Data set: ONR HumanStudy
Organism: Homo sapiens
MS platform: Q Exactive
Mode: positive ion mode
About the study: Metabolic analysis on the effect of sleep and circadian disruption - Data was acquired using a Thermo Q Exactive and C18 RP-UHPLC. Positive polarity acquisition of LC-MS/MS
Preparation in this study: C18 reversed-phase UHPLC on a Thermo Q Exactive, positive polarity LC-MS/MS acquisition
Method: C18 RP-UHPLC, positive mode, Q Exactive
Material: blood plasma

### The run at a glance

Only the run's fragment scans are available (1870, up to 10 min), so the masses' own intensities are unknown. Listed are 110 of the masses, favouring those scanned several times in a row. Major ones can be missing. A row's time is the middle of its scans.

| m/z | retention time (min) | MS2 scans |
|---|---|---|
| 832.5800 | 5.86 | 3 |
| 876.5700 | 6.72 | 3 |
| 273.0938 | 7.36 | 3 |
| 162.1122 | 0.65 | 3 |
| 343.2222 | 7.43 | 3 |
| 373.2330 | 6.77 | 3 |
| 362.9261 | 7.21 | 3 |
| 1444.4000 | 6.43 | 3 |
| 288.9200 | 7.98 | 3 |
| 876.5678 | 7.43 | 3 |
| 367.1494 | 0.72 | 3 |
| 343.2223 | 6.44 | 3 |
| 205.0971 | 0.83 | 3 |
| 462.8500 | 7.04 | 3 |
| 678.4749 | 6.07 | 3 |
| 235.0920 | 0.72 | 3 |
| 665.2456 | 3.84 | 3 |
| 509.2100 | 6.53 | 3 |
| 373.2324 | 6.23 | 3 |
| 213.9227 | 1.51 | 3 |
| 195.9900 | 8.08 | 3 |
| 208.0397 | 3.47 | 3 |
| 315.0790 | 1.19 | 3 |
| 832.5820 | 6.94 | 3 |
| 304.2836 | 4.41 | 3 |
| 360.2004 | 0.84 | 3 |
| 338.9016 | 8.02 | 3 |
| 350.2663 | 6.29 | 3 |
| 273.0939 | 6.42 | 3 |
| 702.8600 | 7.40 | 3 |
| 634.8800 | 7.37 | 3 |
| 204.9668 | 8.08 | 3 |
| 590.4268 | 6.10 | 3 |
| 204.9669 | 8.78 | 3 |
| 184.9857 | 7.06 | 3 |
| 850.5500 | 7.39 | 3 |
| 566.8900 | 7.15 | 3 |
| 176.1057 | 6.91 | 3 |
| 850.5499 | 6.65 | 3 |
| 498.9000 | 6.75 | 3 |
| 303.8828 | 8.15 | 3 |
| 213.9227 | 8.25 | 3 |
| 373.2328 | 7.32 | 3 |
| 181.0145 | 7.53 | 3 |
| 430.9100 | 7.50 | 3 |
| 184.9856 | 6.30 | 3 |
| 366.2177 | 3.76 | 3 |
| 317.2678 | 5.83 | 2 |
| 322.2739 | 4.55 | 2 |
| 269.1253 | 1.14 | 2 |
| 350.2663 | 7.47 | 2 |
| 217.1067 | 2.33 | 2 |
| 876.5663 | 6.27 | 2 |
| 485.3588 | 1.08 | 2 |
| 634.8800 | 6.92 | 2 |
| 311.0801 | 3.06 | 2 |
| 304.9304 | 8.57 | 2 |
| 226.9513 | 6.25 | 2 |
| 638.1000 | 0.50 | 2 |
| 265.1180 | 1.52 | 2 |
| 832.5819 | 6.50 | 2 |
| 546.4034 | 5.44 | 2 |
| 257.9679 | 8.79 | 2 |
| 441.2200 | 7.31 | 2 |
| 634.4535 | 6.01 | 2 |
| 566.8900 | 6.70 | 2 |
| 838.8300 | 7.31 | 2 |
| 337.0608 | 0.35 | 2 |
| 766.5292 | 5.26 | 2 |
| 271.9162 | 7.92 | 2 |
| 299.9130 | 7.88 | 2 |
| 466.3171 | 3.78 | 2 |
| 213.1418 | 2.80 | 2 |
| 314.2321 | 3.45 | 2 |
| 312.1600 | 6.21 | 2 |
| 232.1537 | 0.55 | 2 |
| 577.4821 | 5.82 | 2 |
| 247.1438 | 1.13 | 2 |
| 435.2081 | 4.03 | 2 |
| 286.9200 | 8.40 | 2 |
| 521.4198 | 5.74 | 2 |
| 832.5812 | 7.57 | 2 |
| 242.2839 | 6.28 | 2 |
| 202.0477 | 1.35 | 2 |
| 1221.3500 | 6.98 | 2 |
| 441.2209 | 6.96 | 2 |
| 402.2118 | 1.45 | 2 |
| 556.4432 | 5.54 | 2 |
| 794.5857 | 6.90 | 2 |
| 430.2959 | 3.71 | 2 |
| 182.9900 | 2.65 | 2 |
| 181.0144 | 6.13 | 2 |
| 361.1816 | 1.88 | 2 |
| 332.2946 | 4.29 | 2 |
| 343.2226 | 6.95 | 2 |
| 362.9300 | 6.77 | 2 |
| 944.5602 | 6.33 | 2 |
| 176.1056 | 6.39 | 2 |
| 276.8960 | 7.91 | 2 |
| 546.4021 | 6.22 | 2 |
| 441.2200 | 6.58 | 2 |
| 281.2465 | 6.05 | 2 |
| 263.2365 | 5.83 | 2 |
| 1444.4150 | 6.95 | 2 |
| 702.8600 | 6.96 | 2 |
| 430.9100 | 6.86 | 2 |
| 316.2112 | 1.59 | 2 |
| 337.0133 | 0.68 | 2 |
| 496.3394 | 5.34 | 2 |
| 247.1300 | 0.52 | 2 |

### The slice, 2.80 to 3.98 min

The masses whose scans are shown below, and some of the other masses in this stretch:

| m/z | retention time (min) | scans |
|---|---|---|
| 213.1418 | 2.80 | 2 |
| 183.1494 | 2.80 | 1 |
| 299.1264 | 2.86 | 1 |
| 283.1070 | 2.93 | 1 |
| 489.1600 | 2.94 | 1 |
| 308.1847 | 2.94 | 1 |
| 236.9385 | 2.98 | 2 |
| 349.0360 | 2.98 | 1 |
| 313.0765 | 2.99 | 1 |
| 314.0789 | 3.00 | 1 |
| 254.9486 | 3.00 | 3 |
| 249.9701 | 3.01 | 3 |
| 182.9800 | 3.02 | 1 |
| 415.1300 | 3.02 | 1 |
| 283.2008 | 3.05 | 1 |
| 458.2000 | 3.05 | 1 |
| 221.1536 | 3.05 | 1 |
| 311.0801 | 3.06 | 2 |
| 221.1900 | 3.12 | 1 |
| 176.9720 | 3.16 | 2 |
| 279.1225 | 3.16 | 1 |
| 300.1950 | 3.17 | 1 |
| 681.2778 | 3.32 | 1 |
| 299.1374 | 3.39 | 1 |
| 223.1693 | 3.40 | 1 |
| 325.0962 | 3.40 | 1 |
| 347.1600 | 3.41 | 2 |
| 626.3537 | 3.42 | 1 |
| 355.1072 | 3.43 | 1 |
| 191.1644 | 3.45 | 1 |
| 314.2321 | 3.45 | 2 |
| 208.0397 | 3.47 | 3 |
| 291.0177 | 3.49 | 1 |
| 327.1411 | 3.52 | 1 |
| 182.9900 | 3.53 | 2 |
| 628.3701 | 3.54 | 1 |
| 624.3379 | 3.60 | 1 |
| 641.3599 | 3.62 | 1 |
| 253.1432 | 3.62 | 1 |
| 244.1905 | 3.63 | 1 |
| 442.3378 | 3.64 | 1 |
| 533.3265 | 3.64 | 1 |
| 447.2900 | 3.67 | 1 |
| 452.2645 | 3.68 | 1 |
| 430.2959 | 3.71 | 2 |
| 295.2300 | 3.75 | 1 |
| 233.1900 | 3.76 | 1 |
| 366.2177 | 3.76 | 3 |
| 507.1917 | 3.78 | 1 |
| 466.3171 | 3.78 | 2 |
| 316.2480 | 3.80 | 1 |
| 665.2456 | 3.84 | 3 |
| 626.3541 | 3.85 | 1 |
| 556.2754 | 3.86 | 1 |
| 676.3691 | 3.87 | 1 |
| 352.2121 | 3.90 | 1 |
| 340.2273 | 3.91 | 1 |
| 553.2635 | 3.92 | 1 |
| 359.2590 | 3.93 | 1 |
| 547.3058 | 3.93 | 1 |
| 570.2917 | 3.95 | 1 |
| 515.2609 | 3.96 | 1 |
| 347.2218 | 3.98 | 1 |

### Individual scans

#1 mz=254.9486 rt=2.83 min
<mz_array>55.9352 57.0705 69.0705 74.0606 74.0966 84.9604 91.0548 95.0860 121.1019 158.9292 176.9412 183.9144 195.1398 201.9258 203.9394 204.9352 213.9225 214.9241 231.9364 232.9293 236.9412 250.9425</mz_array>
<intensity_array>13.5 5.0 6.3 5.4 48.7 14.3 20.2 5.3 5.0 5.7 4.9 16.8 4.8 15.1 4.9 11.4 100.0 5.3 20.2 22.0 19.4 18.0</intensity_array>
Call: Reads as iron adduct ion (FeC4H9NO6S+).

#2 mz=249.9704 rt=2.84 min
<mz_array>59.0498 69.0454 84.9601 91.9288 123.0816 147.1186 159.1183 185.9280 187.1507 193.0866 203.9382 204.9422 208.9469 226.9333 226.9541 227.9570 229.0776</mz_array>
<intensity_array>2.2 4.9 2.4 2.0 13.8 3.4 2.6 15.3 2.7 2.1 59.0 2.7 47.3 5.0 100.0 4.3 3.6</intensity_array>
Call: Likely inorganic or metal-containing ion.

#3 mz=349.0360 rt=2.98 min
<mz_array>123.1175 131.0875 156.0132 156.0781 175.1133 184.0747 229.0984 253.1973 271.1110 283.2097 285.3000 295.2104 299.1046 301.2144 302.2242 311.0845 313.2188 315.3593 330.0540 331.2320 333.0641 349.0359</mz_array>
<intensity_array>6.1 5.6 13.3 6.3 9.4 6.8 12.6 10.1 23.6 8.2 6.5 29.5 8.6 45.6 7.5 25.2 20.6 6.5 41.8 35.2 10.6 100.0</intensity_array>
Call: Best ion formula, uncertain: C12H14KN4O4S+. A better scan would help confirm this. Some main peaks are unassigned, so the spectrum may be mixed.

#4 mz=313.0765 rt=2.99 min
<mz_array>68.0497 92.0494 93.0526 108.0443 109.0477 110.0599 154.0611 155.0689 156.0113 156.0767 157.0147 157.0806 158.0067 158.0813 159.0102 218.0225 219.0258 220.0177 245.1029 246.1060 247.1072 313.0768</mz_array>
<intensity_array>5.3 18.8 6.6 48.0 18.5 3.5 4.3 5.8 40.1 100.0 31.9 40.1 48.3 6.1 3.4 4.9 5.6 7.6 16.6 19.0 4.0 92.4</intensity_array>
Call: By mass alone: 92.0494 C6H6N+, 68.0497 C4H6N+. No confident formula. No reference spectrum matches.

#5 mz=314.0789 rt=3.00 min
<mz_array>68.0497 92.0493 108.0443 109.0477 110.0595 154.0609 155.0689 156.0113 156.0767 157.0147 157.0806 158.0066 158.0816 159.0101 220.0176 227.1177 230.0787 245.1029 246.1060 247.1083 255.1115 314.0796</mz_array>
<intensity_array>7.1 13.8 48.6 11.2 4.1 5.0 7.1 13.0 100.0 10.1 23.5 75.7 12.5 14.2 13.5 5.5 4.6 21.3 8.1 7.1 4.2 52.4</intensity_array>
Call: By mass alone: 158.0816 C7H12NO3+, 92.0493 C6H6N+, 68.0497 C4H6N+. No confident formula. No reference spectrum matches.

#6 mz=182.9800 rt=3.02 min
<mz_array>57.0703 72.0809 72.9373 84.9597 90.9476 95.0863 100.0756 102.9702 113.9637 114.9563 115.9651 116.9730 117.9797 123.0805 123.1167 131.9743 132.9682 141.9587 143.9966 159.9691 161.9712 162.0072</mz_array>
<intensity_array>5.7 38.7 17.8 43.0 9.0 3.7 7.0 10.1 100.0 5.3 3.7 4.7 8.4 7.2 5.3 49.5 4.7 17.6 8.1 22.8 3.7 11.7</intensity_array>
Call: Likely inorganic or metal-containing ion.

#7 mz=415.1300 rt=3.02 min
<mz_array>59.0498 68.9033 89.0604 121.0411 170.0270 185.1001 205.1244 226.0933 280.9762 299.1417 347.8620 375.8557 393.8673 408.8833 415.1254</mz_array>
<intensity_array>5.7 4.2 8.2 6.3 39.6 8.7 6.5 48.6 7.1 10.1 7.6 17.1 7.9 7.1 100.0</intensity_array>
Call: By mass alone: 89.0604 C4H9O2+, 59.0498 C3H7O+. Often a marker: 89.0604 (polyethylene glycol unit); isomers are possible. No confident formula. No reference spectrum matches.

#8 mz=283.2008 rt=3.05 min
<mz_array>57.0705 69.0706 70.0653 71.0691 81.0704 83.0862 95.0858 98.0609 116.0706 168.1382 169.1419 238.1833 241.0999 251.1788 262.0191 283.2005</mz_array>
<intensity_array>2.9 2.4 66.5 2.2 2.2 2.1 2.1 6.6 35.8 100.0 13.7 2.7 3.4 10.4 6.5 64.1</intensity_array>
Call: Best ion formula, uncertain: C15H27N2O3+. A better scan would help confirm this.

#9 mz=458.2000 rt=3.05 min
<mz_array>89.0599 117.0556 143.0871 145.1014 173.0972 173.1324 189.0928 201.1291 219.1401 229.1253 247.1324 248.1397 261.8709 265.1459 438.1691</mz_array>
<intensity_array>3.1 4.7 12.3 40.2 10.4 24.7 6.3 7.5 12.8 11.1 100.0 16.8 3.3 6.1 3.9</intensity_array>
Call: Likely formula C21H28O10 ([M+NH4]+, ion C21H32NO10+).

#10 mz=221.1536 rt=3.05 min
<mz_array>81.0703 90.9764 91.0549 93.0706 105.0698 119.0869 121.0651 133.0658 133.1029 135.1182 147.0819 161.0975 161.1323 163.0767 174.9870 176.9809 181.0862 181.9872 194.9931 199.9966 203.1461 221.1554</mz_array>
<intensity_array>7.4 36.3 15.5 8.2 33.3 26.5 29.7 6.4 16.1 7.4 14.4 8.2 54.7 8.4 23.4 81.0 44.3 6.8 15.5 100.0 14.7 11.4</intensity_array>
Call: Mass differences fit C2H4O2 to 161.1323. Best ion formula, uncertain: C14H21O2+. Some main peaks are unassigned, so the spectrum may be mixed.

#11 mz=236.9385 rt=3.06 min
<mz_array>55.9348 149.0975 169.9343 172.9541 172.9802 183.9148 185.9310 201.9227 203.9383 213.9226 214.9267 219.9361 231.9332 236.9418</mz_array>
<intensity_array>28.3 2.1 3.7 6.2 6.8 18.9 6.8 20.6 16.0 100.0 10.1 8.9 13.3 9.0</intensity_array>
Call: Likely inorganic or metal-containing ion.

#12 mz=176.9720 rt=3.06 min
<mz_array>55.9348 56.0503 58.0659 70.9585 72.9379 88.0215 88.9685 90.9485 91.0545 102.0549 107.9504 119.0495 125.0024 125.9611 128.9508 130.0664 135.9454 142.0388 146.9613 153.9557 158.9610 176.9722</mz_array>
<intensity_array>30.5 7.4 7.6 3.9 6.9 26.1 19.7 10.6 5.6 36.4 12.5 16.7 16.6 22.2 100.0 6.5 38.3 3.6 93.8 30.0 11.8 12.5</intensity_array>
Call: Likely inorganic or metal-containing ion.

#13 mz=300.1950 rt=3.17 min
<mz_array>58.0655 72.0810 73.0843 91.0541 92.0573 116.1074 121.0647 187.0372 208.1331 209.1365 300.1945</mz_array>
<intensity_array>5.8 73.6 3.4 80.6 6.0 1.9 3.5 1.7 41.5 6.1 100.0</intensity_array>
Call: Best ion formula, uncertain: C19H26NO2+.

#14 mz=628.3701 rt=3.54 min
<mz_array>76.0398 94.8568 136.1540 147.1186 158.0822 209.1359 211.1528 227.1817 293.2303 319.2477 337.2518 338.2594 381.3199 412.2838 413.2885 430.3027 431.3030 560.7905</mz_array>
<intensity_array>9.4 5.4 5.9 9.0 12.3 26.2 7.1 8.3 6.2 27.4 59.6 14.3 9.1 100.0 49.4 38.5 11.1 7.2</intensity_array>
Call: Likely formula C32H53NO11 ([M+H]+, ion C32H54NO11+). Class: Steroids and steroid derivatives.
Candidates for C32H53NO11 [M+H]+, with the chance of each:
  CC(CCC(=O)NCC(=O)O)C1CCC2C3C(O)CC4CC(OC5OC(CO)C(O)C(O)C5O)CCC4(C)C3CC(O)C12C (in silico) (0.18)
  something else (0.82)

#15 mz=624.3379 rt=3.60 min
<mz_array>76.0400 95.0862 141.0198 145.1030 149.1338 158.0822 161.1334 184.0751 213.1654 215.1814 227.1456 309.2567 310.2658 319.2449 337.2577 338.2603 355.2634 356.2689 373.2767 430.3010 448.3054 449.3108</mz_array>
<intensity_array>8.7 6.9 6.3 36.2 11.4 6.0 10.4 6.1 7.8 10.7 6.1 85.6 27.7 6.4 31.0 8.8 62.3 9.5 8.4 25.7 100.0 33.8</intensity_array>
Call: Likely formula C32H49NO11 ([M+H]+, ion C32H50NO11+). Class: Steroids and steroid derivatives.

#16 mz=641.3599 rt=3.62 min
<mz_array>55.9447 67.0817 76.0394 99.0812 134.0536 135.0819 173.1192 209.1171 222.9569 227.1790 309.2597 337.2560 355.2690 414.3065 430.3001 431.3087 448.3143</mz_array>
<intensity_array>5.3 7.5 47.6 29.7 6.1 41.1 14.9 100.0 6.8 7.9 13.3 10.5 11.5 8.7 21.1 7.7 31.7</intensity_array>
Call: Appears at about the same time as scan 15, and together they fit one molecule, C32H49NO11, as [M+H]+ there and [M+NH4]+ here. The ion is then C32H53N2O11+.
Candidates for C32H49NO11 [M+NH4]+, with the chance of each:
  CC(CCC(=O)NCC(=O)O)C1CCC2C3CCC4CC(OC(=O)C(O)C(O)C(O)C(O)C=O)CCC4(C)C3CC(=O)C12C (in silico) (0.06)
  CC(CCC(=O)NCC(=O)O)C1CCC2C3CCC4CC(OC5OC(C(=O)O)C(O)C(O)C5O)CCC4(C)C3CC(=O)C12C (in silico) (0.04)
  something else (0.90)

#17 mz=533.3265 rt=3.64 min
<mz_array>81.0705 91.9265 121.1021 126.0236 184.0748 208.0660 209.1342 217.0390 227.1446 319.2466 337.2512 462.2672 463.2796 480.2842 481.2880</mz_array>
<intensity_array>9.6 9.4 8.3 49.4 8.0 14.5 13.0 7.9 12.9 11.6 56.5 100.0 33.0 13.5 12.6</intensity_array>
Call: Level 3: C26H45NO7S | [M+NH4]+ | Taurocholic acid or isomer | CC(CCC(O)=NCCS(=O)(=O)O)C1CCC2C3C(O)CC4CC(O)CCC4(C)C3CC(O)C12C. Compound class: Steroids and steroid derivatives.

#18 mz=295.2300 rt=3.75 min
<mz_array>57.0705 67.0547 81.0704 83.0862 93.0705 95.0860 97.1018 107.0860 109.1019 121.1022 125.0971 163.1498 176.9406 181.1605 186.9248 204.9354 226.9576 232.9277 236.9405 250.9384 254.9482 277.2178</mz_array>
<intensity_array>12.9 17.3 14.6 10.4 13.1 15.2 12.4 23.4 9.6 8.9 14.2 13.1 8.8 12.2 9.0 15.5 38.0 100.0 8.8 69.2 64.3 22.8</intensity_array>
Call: By mass alone: 95.0860 C7H11+, 93.0705 C7H9+, 81.0704 C6H9+, 67.0547 C5H7+, 57.0705 C4H9+. No confident formula. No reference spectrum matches.

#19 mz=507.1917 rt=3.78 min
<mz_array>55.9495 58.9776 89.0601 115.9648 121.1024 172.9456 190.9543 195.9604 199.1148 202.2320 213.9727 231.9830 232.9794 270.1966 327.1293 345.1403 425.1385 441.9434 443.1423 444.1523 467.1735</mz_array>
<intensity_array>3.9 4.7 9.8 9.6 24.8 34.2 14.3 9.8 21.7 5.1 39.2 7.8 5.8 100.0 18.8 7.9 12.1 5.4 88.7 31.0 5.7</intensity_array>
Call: Mass differences fit C6H12O6 to 327.1293. By mass alone: 89.0601 C4H9O2+. No confident formula. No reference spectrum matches.

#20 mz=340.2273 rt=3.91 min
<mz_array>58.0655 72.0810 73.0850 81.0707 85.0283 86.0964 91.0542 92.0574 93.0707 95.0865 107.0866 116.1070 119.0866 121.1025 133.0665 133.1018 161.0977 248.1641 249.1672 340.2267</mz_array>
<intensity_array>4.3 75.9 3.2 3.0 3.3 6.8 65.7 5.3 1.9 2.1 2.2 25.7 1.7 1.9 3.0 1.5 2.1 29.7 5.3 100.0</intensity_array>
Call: Likely formula C22H29NO2 ([M+H]+, ion C22H30NO2+).

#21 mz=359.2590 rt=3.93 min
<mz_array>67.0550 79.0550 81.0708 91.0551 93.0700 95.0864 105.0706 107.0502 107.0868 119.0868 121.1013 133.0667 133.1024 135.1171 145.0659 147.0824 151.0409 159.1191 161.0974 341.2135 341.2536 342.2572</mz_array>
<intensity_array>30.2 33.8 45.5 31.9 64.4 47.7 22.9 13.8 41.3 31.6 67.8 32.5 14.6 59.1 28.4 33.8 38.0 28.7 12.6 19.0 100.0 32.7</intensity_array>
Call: Ion formula C23H35O3+; adduct and structure open.

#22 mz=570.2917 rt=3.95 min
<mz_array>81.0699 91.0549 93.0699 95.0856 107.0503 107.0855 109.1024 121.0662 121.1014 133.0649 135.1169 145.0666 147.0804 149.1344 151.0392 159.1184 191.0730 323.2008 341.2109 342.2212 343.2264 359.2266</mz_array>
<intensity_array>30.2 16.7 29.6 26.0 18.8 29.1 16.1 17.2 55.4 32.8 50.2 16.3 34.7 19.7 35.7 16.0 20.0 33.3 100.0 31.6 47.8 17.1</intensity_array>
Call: Ion formula C28H44NO11+; adduct and structure open.

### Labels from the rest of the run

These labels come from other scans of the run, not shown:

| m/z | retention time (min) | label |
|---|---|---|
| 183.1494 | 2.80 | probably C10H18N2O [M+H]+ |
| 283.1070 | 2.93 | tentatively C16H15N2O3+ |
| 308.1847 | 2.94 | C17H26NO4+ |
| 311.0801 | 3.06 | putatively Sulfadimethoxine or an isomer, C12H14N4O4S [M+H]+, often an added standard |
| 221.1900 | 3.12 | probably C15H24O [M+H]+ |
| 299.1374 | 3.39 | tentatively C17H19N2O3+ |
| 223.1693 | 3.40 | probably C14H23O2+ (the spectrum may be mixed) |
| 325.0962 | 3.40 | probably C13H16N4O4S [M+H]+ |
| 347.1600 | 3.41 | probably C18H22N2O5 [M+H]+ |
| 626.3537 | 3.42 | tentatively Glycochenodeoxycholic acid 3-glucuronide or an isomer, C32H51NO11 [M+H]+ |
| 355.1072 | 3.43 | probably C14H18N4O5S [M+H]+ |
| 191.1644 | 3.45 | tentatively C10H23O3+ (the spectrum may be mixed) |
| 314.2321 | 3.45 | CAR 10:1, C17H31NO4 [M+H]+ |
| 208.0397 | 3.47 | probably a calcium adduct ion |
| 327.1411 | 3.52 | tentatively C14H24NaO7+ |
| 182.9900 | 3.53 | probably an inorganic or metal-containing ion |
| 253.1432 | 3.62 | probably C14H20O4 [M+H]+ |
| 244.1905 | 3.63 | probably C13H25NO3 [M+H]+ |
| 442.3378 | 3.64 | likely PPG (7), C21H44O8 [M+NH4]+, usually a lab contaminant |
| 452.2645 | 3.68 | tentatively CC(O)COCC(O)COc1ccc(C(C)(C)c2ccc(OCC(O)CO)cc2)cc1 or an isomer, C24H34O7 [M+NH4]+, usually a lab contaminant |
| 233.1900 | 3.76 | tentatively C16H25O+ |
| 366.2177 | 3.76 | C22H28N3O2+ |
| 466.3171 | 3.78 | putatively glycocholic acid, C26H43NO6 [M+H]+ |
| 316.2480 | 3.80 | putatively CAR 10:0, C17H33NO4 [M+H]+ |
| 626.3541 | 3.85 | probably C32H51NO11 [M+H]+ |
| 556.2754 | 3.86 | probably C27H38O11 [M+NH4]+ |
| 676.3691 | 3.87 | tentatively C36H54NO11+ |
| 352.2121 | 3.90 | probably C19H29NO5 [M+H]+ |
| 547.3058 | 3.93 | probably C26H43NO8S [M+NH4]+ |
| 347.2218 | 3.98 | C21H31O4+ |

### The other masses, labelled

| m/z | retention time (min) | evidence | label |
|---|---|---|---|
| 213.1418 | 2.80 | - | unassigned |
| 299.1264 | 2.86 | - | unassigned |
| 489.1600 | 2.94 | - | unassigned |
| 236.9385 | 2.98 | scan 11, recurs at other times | probably an inorganic or metal-containing ion (perhaps background, or a peak's tail) |
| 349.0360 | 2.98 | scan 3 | tentatively C12H14KN4O4S+ (the spectrum may be mixed) |
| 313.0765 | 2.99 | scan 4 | unassigned |
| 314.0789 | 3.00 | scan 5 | unassigned |
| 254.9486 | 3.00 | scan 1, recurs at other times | probably an iron adduct ion (perhaps background, or a peak's tail) |
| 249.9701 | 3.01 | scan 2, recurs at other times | probably an inorganic or metal-containing ion (perhaps background, or a peak's tail) |
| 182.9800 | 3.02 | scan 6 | probably an inorganic or metal-containing ion |
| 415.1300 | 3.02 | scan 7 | unassigned |
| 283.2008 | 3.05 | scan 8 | tentatively C15H27N2O3+ |
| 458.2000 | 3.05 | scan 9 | probably C21H28O10 [M+NH4]+ |
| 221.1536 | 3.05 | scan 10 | tentatively C14H21O2+ (the spectrum may be mixed) |
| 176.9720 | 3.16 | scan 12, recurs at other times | probably an inorganic or metal-containing ion (perhaps background, or a peak's tail) |
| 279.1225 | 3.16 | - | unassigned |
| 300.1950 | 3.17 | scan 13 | tentatively C19H26NO2+ |
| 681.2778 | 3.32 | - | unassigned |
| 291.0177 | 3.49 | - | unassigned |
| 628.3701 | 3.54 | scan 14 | probably C32H53NO11 [M+H]+ |
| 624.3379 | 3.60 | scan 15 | probably C32H49NO11 [M+H]+ |
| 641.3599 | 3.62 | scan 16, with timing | probably [M+NH4]+ of the molecule that gives 624.3379 (C32H49NO11) |
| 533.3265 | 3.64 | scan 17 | tentatively Taurocholic acid or an isomer, C26H45NO7S [M+NH4]+ |
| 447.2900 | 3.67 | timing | probably [M+Na]+ of the molecule that gives 442.3378 (likely PPG (7)), usually a lab contaminant |
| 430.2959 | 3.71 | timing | probably [M+H-2H2O]+ of the molecule that gives 466.3171 (putatively glycocholic acid) |
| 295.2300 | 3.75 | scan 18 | unassigned |
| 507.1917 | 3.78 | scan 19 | unassigned |
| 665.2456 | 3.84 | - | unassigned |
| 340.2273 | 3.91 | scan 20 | probably C22H29NO2 [M+H]+ |
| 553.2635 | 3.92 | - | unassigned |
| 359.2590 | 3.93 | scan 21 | probably C23H35O3+ |
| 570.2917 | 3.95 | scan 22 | C28H44NO11+ |
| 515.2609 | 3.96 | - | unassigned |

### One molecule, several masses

- At 3.60 min, 2 masses probably come from one molecule, C32H49NO11: 624.3379 [M+H]+ and 641.3599 [M+NH4]+.
- At 3.64 min, 2 masses probably come from one molecule, likely PPG (7) (C21H44O8), usually a lab contaminant: 442.3378 [M+NH4]+ and 447.2900 [M+Na]+.
- At 3.78 min, 2 masses probably come from one molecule, putatively glycocholic acid (C26H43NO6): 466.3171 [M+H]+ and 430.2959 [M+H-2H2O]+.